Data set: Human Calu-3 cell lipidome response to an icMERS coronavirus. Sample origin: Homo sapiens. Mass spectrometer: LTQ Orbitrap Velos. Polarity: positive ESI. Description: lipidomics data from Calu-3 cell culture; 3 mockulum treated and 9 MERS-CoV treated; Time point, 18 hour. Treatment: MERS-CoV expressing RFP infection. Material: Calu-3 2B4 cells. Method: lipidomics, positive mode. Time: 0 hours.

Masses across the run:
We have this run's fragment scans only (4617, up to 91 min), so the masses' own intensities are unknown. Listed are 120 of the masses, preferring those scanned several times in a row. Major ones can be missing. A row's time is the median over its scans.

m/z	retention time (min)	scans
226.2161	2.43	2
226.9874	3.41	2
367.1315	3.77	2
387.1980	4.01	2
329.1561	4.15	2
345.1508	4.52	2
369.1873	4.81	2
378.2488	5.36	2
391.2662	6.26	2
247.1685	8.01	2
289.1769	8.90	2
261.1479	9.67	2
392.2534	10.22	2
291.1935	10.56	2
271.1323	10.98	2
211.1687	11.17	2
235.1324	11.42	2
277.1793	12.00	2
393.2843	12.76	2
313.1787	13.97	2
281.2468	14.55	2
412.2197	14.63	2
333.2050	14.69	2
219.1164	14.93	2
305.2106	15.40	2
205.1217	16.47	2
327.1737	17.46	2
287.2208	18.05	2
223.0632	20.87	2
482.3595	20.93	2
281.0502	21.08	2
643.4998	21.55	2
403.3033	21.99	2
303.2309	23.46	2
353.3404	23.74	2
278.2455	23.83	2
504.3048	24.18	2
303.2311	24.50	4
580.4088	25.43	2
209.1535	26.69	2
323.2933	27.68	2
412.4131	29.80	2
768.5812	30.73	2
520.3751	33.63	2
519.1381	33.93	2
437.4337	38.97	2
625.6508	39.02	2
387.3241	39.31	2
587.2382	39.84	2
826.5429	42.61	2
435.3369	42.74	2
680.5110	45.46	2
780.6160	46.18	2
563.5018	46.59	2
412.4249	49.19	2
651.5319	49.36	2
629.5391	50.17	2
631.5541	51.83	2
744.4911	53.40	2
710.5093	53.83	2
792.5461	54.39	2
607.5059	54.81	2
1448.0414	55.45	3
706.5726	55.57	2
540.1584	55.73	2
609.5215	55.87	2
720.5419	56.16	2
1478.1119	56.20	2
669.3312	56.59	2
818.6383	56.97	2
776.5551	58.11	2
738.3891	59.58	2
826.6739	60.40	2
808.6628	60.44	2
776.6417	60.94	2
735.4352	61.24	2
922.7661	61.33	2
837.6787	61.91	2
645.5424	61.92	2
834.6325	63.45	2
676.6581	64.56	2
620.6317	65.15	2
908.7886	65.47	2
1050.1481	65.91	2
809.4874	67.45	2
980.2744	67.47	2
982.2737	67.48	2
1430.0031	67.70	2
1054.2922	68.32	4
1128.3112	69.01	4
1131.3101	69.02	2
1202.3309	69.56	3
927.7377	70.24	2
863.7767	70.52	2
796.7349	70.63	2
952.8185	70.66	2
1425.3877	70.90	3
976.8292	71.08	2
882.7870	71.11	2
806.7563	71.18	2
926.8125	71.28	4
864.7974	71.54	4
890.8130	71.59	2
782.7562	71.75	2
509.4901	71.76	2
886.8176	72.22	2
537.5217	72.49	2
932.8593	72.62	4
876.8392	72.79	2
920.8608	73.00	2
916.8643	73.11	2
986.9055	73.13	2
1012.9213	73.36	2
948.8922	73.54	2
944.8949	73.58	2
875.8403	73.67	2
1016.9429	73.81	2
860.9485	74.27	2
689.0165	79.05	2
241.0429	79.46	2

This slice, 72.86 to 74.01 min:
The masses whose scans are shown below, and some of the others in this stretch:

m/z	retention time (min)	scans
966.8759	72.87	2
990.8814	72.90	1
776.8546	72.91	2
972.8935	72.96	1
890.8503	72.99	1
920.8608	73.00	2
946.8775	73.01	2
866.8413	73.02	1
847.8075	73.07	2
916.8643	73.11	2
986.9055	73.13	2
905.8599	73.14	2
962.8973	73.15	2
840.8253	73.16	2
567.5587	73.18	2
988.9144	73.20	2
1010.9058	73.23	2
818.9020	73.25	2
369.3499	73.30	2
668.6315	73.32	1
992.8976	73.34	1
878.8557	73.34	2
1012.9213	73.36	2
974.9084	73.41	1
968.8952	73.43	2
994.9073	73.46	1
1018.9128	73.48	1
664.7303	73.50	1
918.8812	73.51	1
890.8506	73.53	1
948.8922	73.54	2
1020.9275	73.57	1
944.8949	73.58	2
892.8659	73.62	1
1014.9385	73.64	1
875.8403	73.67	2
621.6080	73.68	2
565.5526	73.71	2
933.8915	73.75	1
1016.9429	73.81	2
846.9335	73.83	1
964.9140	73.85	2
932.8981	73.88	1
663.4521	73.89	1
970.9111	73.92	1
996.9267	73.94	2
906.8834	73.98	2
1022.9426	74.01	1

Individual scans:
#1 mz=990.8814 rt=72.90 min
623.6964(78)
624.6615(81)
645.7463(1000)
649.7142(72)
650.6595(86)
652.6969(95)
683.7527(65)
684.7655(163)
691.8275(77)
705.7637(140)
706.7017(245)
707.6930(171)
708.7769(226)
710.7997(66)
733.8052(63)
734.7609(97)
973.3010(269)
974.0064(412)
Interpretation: Best ion formula, uncertain: C65H116NO5+. This scan alone may not settle the call.

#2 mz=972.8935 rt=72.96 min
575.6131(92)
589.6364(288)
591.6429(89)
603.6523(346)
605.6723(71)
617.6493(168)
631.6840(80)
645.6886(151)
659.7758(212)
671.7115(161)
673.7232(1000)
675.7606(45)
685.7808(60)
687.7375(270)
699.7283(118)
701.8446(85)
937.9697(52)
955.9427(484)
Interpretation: Best ion formula, uncertain: C62H118NO6+.
Peaks: 575.6131 C40H79O+; 645.6886 C45H89O+; 673.7232 C47H93O+; 687.7375 C48H95O+

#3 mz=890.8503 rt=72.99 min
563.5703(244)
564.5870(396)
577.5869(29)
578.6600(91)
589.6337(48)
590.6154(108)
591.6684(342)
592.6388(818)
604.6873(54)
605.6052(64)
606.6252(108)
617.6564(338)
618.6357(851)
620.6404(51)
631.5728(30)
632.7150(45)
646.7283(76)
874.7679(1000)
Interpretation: Best ion formula, uncertain: C57H112NO5+.

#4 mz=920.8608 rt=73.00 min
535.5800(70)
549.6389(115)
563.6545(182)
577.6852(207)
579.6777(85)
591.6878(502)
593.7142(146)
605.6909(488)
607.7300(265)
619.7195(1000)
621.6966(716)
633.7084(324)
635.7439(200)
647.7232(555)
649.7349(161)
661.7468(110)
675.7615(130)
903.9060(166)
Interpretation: Best ion formula, uncertain: C58H114NO6+.

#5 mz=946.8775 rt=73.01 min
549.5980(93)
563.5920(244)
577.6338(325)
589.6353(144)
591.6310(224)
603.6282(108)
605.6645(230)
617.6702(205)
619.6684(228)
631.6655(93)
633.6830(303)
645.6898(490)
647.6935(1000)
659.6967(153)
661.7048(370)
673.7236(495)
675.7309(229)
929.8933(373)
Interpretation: Best ion formula, uncertain: C60H116NO6+.

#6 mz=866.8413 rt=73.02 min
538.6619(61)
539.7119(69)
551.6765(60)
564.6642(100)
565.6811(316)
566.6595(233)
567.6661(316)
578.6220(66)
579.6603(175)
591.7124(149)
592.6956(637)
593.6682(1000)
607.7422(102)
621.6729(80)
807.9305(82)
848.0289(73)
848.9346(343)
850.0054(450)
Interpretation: Best ion formula, uncertain: C55H110NO5+. The selected precursor is its M+2 isotope peak.

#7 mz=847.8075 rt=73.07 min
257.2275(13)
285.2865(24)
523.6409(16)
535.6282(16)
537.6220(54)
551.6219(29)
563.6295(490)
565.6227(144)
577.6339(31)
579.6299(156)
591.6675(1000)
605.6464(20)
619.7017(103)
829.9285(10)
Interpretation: Best ion formula, uncertain: C55H107O5+. This scan alone may not settle the call.

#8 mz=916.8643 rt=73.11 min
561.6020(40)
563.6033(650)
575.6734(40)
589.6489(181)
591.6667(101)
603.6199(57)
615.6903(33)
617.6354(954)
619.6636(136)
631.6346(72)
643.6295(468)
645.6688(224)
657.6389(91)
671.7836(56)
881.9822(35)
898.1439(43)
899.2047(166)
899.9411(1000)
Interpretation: Best ion formula, uncertain: C59H114NO5+. This scan alone may not settle the call.

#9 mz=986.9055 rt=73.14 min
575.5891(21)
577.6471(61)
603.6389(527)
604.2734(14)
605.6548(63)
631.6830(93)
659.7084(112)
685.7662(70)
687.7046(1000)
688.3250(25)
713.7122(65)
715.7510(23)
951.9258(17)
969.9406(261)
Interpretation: Ion C63H120NO6+, likely [M+NH4]+ of C63H116O6; structure open. This scan alone may not settle the call.
Peaks: 659.7084 C46H91O+; 687.7046 C47H91O2+

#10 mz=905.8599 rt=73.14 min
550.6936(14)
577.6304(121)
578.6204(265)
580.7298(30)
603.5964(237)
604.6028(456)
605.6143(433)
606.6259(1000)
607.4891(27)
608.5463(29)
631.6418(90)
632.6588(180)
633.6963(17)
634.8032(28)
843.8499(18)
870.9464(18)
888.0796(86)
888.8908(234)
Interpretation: Best ion formula, uncertain: C57H113N2O5+. This scan alone may not settle the call.

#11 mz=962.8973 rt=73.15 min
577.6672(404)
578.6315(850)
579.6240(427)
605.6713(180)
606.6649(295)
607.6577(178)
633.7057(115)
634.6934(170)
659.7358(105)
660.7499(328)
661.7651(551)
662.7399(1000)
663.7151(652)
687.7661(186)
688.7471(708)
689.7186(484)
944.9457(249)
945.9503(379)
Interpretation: Best ion formula, uncertain: C61H118NO6+. The selected precursor is its M+2 isotope peak.

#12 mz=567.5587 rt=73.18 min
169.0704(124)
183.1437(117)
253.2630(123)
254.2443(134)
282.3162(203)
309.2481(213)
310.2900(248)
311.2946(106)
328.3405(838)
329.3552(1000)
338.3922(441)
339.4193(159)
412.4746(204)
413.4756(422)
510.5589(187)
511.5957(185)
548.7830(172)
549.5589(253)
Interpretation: Best ion formula, uncertain: C39H71N2+. This scan alone may not settle the call.

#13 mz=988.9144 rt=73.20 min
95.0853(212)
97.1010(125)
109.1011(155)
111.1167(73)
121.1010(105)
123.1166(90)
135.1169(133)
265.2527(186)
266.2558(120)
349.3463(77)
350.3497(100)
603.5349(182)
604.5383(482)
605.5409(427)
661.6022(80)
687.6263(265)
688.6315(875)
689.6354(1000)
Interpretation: Best ion formula, uncertain: C63H120NO6+. The selected precursor is its M+2 isotope peak.

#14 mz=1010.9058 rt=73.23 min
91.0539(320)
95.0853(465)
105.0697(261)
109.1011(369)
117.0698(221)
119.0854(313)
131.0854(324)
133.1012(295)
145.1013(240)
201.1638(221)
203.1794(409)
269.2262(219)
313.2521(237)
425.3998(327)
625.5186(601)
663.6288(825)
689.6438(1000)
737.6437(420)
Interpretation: triacylglycerol; TG 62:5; C65H116O6; [M+NH4]+.
Peaks: 91.0539 C7H7+; 95.0853 C7H11+; 105.0697 C8H9+; 109.1011 C8H13+; 117.0698 C9H9+; 119.0854 C9H11+; 131.0854 C10H11+; 133.1012 C10H13+; 145.1013 C11H13+; 201.1638 C15H21+; 203.1794 C15H23+; 269.2262 C20H29+; 313.2521 C22H33O+; 425.3998 C27H53O3+; 625.5186 C41H69O4+; 663.6288 C43H83O4+; 689.6438 C45H85O4+; 737.6437 C49H85O4+

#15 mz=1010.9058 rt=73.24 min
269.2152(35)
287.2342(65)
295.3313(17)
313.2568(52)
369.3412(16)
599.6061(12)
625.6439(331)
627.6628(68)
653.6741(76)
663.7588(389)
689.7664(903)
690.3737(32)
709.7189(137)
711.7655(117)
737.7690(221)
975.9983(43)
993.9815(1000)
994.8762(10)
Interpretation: Best ion formula, uncertain: C65H120NO6+.

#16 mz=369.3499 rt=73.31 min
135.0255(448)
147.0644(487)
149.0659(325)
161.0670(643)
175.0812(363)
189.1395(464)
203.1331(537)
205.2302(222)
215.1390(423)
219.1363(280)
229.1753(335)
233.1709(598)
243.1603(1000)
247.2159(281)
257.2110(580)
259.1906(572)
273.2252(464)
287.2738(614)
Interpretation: Ion formula C27H45+; adduct and structure open. This scan alone may not settle the call. Some main peaks are unassigned, so the spectrum may be mixed.

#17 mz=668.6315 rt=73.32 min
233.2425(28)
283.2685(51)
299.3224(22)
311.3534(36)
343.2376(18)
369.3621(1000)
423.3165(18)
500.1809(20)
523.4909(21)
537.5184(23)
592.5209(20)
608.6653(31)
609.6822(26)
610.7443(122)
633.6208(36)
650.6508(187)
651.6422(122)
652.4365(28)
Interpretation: Best ion formula, uncertain: C45H82NO2+.

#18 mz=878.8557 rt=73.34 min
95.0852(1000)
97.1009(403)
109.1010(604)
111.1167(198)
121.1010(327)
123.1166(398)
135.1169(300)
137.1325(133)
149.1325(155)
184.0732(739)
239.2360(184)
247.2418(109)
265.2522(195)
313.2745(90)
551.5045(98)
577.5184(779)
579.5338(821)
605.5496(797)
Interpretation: By mass alone: 149.1325 C11H17+, 137.1325 C10H17+, 135.1169 C10H15+, 123.1166 C9H15+, 121.1010 C9H13+, 111.1167 C8H15+, 109.1010 C8H13+, 97.1009 C7H13+, 95.0852 C7H11+. No confident formula. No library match.

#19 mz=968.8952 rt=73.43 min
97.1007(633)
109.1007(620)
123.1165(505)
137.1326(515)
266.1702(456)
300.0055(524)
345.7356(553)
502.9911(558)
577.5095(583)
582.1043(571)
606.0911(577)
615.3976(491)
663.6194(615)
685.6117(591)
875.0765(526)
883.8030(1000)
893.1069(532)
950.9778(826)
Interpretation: Best ion formula, uncertain: C63H118NO5+. This scan alone may not settle the call.

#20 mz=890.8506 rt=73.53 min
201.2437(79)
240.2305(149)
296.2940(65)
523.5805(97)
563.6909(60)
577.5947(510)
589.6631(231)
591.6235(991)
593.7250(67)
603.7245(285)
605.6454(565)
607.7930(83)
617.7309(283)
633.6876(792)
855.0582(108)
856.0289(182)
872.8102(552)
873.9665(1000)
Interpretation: Best ion formula, uncertain: C57H112NO5+.

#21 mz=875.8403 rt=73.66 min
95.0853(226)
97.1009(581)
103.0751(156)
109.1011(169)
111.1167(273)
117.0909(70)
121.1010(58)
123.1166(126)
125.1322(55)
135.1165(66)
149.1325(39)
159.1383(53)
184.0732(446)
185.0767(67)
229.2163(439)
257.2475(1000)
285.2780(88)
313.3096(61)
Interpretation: By mass alone: 159.1383 C9H19O2+, 135.1165 C10H15+, 125.1322 C9H17+, 123.1166 C9H15+, 121.1010 C9H13+, 111.1167 C8H15+, 109.1011 C8H13+, 97.1009 C7H13+, 95.0853 C7H11+. No confident formula. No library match.

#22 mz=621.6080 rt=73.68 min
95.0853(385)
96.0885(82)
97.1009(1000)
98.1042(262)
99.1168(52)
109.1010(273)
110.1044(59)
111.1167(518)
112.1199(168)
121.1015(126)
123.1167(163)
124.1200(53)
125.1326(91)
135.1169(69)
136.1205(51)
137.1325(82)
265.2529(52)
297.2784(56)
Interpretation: By mass alone: 137.1325 C10H17+, 135.1169 C10H15+, 125.1326 C9H17+, 123.1167 C9H15+, 121.1015 C9H13+, 111.1167 C8H15+, 109.1010 C8H13+, 99.1168 C7H15+, 97.1009 C7H13+, 95.0853 C7H11+. Tentative formulas, best first: C43H77N2+ 0.10. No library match.

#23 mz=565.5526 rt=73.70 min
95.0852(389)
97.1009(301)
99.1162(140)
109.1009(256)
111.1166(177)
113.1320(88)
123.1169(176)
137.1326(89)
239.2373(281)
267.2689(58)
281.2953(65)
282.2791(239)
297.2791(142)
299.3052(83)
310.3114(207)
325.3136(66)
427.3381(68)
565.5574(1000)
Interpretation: Tentative formulas, best first: C37H73O3+ 0.72. Top candidate: [M+H]+ of C37H72O3. If C37H73O3+: assigned product ions: 297.2791 C19H37O2+, 267.2689 C18H35O+, 239.2373 C16H31O+, 137.1326 C10H17+, 123.1169 C9H15+, 113.1320 C8H17+, 111.1166 C8H15+, 109.1009 C8H13+, 99.1162 C7H15+, 97.1009 C7H13+, 95.0852 C7H11+. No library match.

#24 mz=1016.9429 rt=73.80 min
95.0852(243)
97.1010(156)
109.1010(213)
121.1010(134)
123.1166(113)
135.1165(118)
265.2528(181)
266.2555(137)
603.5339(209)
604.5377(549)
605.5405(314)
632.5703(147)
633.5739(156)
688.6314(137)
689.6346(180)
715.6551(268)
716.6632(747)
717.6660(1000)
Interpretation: Best ion formula, uncertain: C65H124NO6+. The selected precursor is its M+2 isotope peak.

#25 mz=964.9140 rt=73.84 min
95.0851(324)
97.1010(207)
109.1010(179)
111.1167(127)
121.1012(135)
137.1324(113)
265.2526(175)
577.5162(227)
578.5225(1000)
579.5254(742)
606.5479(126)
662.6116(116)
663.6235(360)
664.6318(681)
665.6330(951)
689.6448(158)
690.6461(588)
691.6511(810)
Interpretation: Best ion formula, uncertain: C61H120NO6+. The selected precursor is its M+2 isotope peak.

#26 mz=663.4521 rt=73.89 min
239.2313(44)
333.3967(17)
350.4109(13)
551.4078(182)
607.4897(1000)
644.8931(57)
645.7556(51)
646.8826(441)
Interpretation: Ion formula C42H64O4P+; adduct and structure open. This scan alone may not settle the call.

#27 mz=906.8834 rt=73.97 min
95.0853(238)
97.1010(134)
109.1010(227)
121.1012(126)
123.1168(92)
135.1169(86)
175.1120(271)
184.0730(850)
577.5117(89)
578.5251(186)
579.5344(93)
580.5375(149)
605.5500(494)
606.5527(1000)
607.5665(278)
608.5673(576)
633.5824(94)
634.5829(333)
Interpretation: By mass alone: 135.1169 C10H15+, 123.1168 C9H15+, 121.1012 C9H13+, 109.1010 C8H13+, 97.1010 C7H13+, 95.0853 C7H11+. No confident formula. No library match.

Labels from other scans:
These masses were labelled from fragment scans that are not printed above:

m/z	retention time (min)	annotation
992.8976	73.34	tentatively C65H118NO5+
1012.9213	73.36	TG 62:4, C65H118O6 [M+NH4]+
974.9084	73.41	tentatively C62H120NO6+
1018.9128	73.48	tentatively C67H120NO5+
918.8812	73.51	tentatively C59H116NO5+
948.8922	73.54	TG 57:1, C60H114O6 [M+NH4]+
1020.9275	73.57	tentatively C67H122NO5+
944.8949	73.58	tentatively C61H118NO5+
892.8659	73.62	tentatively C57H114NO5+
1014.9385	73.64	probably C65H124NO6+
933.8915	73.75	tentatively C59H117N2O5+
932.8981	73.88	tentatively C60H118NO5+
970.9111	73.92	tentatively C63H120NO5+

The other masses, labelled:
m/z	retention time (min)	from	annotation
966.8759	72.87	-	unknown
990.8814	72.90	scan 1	tentatively C65H116NO5+
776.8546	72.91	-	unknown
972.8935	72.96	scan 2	tentatively C62H118NO6+
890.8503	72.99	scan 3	tentatively C57H112NO5+
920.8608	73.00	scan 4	tentatively C58H114NO6+
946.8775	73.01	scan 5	tentatively C60H116NO6+
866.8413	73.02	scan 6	perhaps an isotope peak of C55H110NO5+
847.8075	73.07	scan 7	tentatively C55H107O5+
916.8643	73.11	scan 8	tentatively C59H114NO5+
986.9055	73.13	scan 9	probably C63H116O6 [M+NH4]+
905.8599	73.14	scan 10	tentatively C57H113N2O5+
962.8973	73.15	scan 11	perhaps an isotope peak of C61H118NO6+
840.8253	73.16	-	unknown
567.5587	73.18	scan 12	tentatively C39H71N2+
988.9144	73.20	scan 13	perhaps an isotope peak of C63H120NO6+
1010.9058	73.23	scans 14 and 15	TG 62:5, C65H116O6 [M+NH4]+
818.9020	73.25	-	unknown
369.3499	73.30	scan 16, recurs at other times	probably C27H45+ (the spectrum may be mixed) (perhaps background, or a peak's tail)
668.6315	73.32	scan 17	tentatively C45H82NO2+
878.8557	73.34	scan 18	unknown
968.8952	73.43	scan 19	tentatively C63H118NO5+
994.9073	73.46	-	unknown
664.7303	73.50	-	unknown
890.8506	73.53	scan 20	tentatively C57H112NO5+
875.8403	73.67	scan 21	unknown
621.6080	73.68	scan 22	unknown
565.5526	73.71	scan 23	unknown
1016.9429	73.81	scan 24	perhaps an isotope peak of C65H124NO6+
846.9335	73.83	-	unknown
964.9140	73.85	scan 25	perhaps an isotope peak of C61H120NO6+
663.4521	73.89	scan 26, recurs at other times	probably C42H64O4P+ (perhaps background, or a peak's tail)
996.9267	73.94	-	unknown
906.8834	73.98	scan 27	unknown
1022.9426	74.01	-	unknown